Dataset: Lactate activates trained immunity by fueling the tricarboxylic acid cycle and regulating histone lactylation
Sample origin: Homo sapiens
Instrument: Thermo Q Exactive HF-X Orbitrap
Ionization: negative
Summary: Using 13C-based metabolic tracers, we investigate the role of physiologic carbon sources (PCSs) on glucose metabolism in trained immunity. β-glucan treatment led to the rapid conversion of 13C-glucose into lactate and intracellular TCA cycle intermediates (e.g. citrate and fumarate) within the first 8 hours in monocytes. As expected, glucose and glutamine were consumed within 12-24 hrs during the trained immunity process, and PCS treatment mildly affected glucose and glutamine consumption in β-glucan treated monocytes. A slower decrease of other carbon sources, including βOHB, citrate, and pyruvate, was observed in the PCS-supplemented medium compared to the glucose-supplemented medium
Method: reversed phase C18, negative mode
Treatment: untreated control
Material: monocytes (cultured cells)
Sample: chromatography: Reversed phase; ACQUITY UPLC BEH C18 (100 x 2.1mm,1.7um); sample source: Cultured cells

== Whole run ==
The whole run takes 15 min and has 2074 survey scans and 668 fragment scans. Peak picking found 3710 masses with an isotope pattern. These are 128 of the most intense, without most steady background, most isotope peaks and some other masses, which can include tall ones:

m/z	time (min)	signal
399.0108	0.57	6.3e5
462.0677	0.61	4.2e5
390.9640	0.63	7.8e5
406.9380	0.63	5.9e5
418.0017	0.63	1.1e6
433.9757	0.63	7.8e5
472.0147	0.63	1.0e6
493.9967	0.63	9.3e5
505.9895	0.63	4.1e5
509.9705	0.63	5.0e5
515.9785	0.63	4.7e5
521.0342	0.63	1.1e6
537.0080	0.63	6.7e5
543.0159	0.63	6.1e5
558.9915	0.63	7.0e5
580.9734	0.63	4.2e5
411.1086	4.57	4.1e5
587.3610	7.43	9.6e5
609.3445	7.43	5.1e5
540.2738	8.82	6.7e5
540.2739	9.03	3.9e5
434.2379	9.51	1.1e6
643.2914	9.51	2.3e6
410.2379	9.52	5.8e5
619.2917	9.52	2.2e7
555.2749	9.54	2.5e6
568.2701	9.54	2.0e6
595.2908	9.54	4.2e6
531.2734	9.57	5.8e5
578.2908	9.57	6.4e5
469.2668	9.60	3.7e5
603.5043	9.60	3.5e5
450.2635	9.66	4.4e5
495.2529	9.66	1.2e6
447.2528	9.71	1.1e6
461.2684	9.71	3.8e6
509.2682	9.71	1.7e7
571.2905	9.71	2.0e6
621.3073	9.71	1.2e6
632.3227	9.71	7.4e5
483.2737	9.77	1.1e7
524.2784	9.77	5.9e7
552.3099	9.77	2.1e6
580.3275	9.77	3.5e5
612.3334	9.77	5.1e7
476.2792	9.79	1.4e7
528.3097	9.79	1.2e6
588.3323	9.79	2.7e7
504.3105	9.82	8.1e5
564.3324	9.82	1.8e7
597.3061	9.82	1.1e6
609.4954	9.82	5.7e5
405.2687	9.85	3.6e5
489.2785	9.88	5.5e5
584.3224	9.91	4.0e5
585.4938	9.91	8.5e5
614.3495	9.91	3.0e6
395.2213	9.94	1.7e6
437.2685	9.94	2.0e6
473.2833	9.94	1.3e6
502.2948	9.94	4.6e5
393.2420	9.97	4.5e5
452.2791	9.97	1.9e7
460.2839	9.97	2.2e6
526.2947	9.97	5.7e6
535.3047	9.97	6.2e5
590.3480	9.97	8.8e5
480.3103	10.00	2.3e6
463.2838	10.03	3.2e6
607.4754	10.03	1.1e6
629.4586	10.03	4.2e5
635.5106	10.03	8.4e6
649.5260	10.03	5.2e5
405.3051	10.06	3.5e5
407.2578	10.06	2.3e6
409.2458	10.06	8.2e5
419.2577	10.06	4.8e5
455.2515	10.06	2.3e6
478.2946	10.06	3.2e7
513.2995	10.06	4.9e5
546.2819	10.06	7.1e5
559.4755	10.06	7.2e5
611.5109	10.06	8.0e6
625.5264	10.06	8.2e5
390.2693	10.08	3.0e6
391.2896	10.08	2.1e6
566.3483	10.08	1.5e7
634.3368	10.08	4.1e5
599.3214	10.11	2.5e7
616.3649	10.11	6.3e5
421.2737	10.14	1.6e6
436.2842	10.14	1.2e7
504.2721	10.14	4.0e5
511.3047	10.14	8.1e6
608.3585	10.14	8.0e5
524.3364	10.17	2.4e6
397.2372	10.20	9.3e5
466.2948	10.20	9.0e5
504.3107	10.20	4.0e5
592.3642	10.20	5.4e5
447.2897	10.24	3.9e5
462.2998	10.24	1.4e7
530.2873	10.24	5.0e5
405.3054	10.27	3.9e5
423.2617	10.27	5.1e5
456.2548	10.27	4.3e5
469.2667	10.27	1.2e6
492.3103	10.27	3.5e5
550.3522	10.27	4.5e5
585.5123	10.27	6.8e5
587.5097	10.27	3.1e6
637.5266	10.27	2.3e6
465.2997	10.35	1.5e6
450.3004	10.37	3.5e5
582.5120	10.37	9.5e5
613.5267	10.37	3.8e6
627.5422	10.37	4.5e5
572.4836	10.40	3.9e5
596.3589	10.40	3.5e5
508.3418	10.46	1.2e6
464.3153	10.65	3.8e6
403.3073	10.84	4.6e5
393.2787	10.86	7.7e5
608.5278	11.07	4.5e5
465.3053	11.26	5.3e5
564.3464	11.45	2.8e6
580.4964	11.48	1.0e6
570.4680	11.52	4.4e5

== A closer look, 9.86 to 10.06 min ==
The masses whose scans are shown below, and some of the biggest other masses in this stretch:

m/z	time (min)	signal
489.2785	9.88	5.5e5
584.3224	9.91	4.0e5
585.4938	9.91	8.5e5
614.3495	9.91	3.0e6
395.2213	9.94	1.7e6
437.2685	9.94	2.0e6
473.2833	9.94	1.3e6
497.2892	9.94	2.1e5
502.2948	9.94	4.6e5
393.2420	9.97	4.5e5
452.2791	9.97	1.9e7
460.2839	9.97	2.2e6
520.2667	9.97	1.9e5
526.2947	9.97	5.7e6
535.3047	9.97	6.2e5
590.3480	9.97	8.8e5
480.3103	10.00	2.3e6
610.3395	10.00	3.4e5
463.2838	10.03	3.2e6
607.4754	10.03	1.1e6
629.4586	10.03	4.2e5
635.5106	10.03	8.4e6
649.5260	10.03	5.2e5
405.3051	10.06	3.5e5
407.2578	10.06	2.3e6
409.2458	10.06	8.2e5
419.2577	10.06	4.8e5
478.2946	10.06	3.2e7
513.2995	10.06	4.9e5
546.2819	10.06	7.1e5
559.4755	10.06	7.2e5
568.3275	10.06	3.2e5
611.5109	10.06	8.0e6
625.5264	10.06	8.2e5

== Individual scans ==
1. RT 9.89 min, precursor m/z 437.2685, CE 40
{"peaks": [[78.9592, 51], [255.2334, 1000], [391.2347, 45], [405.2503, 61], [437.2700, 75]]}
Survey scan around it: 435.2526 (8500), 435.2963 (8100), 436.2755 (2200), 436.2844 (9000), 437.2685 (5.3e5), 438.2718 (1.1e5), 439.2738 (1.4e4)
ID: Likely formula C21H43O7P ([M-H]-, ion C21H42O7P-).
Chance of each structure for C21H43O7P [M-H]-:
CCCCCCCCCCCCCCCC(=O)OCC(O)COP(=O)(O)OCC (50%)
CCCCCCCCCCCCCCCC(=O)OCC(O)COP(=O)(OC)OC (10%)
CCCCCCCCCCCCCCCC(=O)OC(CO)COP(=O)(O)OCC (in silico) (4%)
other (36%)
Fragment ions:
78.9592 O3P-
255.2334 C16H31O2-
437.2700 C21H42O7P- (precursor)

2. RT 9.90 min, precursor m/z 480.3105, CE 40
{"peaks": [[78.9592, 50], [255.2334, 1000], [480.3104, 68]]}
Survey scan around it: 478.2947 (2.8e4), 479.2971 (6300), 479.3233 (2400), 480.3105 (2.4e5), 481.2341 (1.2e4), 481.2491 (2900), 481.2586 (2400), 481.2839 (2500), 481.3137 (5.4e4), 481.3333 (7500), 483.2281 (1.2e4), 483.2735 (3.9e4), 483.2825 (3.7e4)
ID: Likely formula C23H48NO7P ([M-H]-, ion C23H47NO7P-).
Fragment ions:
78.9592 O3P-
255.2334 C16H31O2-
480.3104 C23H47NO7P- (precursor)

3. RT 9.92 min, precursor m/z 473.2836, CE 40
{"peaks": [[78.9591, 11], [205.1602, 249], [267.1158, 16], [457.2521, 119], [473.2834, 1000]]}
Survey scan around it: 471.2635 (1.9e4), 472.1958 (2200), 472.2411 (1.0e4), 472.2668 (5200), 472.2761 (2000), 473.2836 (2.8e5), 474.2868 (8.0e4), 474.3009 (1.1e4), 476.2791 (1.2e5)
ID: Likely formula C28H43O4P ([M-H]-, ion C28H42O4P-).
Chance of each structure for C28H43O4P [M-H]-:
bis(2,4-ditert-butylphenyl) hydrogen phosphate, CC(C)(C)c1ccc(OP(=O)(O)Oc2ccc(C(C)(C)C)cc2C(C)(C)C)c(C(C)(C)C)c1 (44%)
bis(3,5-ditert-butyl-4-hydroxyphenyl)phosphinic acid, CC(C)(C)c1cc(P(=O)(O)c2cc(C(C)(C)C)c(O)c(C(C)(C)C)c2)cc(C(C)(C)C)c1O (11%)
bis(3,5-ditert-butylphenyl) hydrogen phosphate, CC(C)(C)c1cc(OP(=O)(O)Oc2cc(C(C)(C)C)cc(C(C)(C)C)c2)cc(C(C)(C)C)c1 (4%)
other (41%)
Fragment ions:
78.9591 O3P-
205.1602 C14H21O-
267.1158 C14H20O3P-
457.2521 C27H38O4P-
473.2834 C28H42O4P- (precursor)

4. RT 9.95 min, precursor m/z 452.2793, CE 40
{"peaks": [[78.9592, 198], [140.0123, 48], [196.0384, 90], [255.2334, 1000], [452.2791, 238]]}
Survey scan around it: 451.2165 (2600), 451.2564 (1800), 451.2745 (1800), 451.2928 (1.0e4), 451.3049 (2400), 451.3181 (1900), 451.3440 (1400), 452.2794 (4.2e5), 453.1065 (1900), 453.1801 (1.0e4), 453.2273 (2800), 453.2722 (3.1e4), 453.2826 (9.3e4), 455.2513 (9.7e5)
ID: [M-H]- of LPE 16:0, C21H44NO7P (rule-based lipid annotation).
Fragment ions:
78.9592 O3P-
140.0123 C2H7NO4P-
196.0384 C5H11NO5P-
255.2334 C16H31O2-
452.2791 C21H43NO7P- (precursor)

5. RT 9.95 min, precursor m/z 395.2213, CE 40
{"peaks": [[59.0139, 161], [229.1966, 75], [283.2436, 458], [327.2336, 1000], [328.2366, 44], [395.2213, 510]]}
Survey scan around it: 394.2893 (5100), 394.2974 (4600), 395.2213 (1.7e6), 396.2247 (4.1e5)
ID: Best ion formula, uncertain: C23H32NaO4-. This ion alone may not settle the call.
Fragment ions:
59.0139 C2H3O2-
229.1966 C17H25-
283.2436 C21H31-
327.2336 C22H31O2-
395.2213 C23H32NaO4- (precursor)

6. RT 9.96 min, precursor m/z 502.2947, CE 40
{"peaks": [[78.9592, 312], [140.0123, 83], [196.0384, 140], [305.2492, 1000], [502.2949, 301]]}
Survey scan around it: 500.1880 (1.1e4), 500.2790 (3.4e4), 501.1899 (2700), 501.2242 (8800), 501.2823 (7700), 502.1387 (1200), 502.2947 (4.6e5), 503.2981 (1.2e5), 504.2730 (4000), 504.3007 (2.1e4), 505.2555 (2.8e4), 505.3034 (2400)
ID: Level 3: LPE 20:3 | C25H46NO7P | [M-H]-.
Fragment ions:
78.9592 O3P-
140.0123 C2H7NO4P-
196.0384 C5H11NO5P-
305.2492 C20H33O2-
502.2949 C25H45NO7P- (precursor)

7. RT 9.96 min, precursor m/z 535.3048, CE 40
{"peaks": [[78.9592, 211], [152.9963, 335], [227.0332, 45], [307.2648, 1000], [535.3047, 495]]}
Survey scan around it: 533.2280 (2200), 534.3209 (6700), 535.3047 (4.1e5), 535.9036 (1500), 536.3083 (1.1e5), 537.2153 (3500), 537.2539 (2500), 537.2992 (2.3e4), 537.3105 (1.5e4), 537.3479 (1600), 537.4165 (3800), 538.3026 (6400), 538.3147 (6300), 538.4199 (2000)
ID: LPG 20:2, C26H49O9P, [M-H]-; lysophosphatidylglycerol by its class-specific fragments.
Fragment ions:
78.9592 O3P-
152.9963 C3H6O5P-
227.0332 C6H12O7P-
307.2648 C20H35O2-
535.3047 C26H48O9P- (precursor)

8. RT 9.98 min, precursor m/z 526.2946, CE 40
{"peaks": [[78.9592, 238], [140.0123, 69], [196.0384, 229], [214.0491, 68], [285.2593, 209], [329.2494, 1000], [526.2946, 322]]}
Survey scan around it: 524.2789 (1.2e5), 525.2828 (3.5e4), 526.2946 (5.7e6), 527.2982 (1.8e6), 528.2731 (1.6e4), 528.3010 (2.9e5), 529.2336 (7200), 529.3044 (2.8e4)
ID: Level 3: LPE 22:5 | C27H46NO7P | [M-H]-.
Fragment ions:
78.9592 O3P-
140.0123 C2H7NO4P-
196.0384 C5H11NO5P-
214.0491 C5H13NO6P-
285.2593 C21H33-
329.2494 C22H33O2-
526.2946 C27H45NO7P- (precursor)

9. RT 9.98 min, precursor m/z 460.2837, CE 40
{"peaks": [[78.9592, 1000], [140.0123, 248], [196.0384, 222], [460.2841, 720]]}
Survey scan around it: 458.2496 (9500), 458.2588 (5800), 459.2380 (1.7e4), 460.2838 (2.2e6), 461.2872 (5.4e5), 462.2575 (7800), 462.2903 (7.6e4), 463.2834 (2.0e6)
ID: A weak lead: LPE O-18:3, C23H44NO6P, [M-H]-.
Fragment ions:
78.9592 O3P-
140.0123 C2H7NO4P-
196.0384 C5H11NO5P-
460.2841 C23H43NO6P- (precursor)

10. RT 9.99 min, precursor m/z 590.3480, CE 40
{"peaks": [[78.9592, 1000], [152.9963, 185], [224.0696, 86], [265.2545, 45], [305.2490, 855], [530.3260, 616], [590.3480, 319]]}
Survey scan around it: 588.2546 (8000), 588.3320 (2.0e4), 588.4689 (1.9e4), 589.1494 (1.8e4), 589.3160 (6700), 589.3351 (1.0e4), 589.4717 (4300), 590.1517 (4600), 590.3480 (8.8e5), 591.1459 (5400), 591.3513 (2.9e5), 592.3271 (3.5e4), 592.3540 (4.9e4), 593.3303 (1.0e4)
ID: LPC 20:3, C28H52NO7P, [M+HCOO]-; lysophosphatidylcholine by its class-specific fragments.
Fragment ions:
78.9592 O3P-
152.9963 C3H6O5P-
224.0696 C7H15NO5P-
265.2545 C18H33O-
305.2490 C20H33O2-
530.3260 C27H49NO7P-
590.3480 C29H53NO9P- (precursor)

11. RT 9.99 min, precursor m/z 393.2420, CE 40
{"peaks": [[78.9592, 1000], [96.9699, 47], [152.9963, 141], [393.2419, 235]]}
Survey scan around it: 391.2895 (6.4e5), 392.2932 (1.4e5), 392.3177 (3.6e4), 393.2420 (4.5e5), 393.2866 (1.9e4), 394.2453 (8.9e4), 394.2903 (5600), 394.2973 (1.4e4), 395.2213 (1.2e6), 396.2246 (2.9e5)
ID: Likely formula C19H39O6P ([M-H]-, ion C19H38O6P-).
Chance of each structure:
1-hexadecylglycerone 3-phosphate, CCCCCCCCCCCCCCCCOCC(=O)COP(=O)(O)O as [M-H]- (22%)
[(Z)-octadec-9-enyl] dihydrogen phosphate, CCCCCCCCC=CCCCCCCCCOP(=O)(O)O as [M+HCOO]- (7%)
other (71%)
Fragment ions:
78.9592 O3P-
96.9699 H2O4P-
152.9963 C3H6O5P-
393.2419 C19H38O6P- (precursor)

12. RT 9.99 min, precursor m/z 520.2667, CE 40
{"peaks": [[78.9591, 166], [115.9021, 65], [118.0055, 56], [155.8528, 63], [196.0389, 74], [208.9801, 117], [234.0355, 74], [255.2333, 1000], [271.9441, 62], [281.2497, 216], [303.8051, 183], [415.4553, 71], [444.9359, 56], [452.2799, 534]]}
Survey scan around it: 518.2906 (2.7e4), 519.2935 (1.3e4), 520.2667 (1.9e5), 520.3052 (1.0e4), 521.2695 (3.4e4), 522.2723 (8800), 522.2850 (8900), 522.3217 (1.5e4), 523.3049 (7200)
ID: Appears at about the same time as scan 4, and together they fit one molecule, C21H44NO7P, as [M-H]- there and [M-H+HCOONa]- here. Likely the lipid LPE 16:0 (C21H44NO7P, [M-H+HCOONa]-). This ion alone may not settle the call.
Fragment ions:
78.9591 O3P-
255.2333 C16H31O2-
281.2497 C18H33O2-
452.2799 C21H43NO7P-

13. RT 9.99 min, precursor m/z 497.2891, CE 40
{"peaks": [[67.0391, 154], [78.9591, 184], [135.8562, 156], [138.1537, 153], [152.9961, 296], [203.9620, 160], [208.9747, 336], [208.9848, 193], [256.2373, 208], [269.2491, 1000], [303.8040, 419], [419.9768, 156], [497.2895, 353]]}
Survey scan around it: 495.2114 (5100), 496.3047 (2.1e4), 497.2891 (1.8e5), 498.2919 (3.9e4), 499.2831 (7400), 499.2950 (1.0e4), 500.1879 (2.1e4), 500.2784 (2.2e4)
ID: Best ion formula, uncertain: C23H46O9P-.

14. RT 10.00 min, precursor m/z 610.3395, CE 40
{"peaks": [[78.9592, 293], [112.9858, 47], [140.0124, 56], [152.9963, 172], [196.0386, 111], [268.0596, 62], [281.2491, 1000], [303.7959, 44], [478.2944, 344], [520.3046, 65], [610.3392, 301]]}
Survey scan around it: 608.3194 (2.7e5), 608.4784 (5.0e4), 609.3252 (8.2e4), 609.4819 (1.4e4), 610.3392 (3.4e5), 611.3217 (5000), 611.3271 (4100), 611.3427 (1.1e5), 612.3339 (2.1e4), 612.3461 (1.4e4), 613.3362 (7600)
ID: The ion is C28H53NO11P-.
Fragment ions:
78.9592 O3P-
140.0124 C2H7NO4P-
152.9963 C3H6O5P-
196.0386 C5H11NO5P-
268.0596 C8H15NO7P-
281.2491 C18H33O2-
478.2944 C23H45NO7P-
520.3046 C25H47NO8P-
610.3392 C28H53NO11P- (precursor)

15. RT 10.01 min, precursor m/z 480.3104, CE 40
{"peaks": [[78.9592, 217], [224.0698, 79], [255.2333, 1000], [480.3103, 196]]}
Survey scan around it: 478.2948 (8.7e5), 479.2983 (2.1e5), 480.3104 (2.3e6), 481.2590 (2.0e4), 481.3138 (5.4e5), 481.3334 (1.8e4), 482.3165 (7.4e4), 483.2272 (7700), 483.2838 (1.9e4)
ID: The ion is C23H47NO7P-.
Fragment ions:
78.9592 O3P-
224.0698 C7H15NO5P-
255.2333 C16H31O2-
480.3103 C23H47NO7P- (precursor)

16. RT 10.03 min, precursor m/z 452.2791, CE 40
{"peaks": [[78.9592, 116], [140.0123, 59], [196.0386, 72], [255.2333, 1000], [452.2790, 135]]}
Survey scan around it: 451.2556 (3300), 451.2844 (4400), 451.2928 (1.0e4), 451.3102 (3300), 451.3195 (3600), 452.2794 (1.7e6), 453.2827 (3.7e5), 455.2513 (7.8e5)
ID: lysophosphatidylethanolamine; LPE 16:0; C21H44NO7P; [M-H]-.
Fragment ions:
78.9592 O3P-
140.0123 C2H7NO4P-
196.0386 C5H11NO5P-
255.2333 C16H31O2-
452.2790 C21H43NO7P- (precursor)

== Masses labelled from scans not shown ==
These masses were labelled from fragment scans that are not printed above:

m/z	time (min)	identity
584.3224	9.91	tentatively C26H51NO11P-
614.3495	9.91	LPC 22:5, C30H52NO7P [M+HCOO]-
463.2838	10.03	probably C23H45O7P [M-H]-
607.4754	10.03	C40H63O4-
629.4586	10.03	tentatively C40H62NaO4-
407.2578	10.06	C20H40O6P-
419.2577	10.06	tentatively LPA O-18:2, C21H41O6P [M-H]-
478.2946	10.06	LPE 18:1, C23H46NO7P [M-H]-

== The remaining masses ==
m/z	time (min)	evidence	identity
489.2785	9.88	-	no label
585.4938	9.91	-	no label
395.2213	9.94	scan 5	tentatively C23H32NaO4-
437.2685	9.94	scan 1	probably C21H43O7P [M-H]-
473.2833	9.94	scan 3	probably C28H43O4P [M-H]-
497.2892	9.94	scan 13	tentatively C23H46O9P-
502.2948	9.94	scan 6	LPE 20:3, C25H46NO7P [M-H]-
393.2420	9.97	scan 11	probably C19H39O6P [M-H]-
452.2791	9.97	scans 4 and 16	LPE 16:0, C21H44NO7P [M-H]-
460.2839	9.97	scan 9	tentatively LPE O-18:3, C23H44NO6P [M-H]-
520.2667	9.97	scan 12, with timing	probably [M-H+HCOONa]- of the molecule that gives 452.2791 (LPE 16:0)
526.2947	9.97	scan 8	LPE 22:5, C27H46NO7P [M-H]-
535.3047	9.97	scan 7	LPG 20:2, C26H49O9P [M-H]-
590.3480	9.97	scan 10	LPC 20:3, C28H52NO7P [M+HCOO]-
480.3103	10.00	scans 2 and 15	probably C23H48NO7P [M-H]-
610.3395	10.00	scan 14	C28H53NO11P-
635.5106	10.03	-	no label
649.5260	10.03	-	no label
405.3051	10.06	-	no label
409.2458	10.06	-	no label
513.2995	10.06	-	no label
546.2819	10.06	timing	probably [M-H+HCOONa]- of the molecule that gives 478.2946 (LPE 18:1)
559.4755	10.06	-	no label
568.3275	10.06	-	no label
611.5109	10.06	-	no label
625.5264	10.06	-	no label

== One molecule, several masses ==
- At 9.97 min, 2 masses probably come from one molecule, LPE 16:0 (C21H44NO7P): 452.2791 [M-H]- and 520.2667 [M-H+HCOONa]-.
- At 10.06 min, 2 masses probably come from one molecule, LPE 18:1 (C23H46NO7P): 478.2946 [M-H]- and 546.2819 [M-H+HCOONa]-.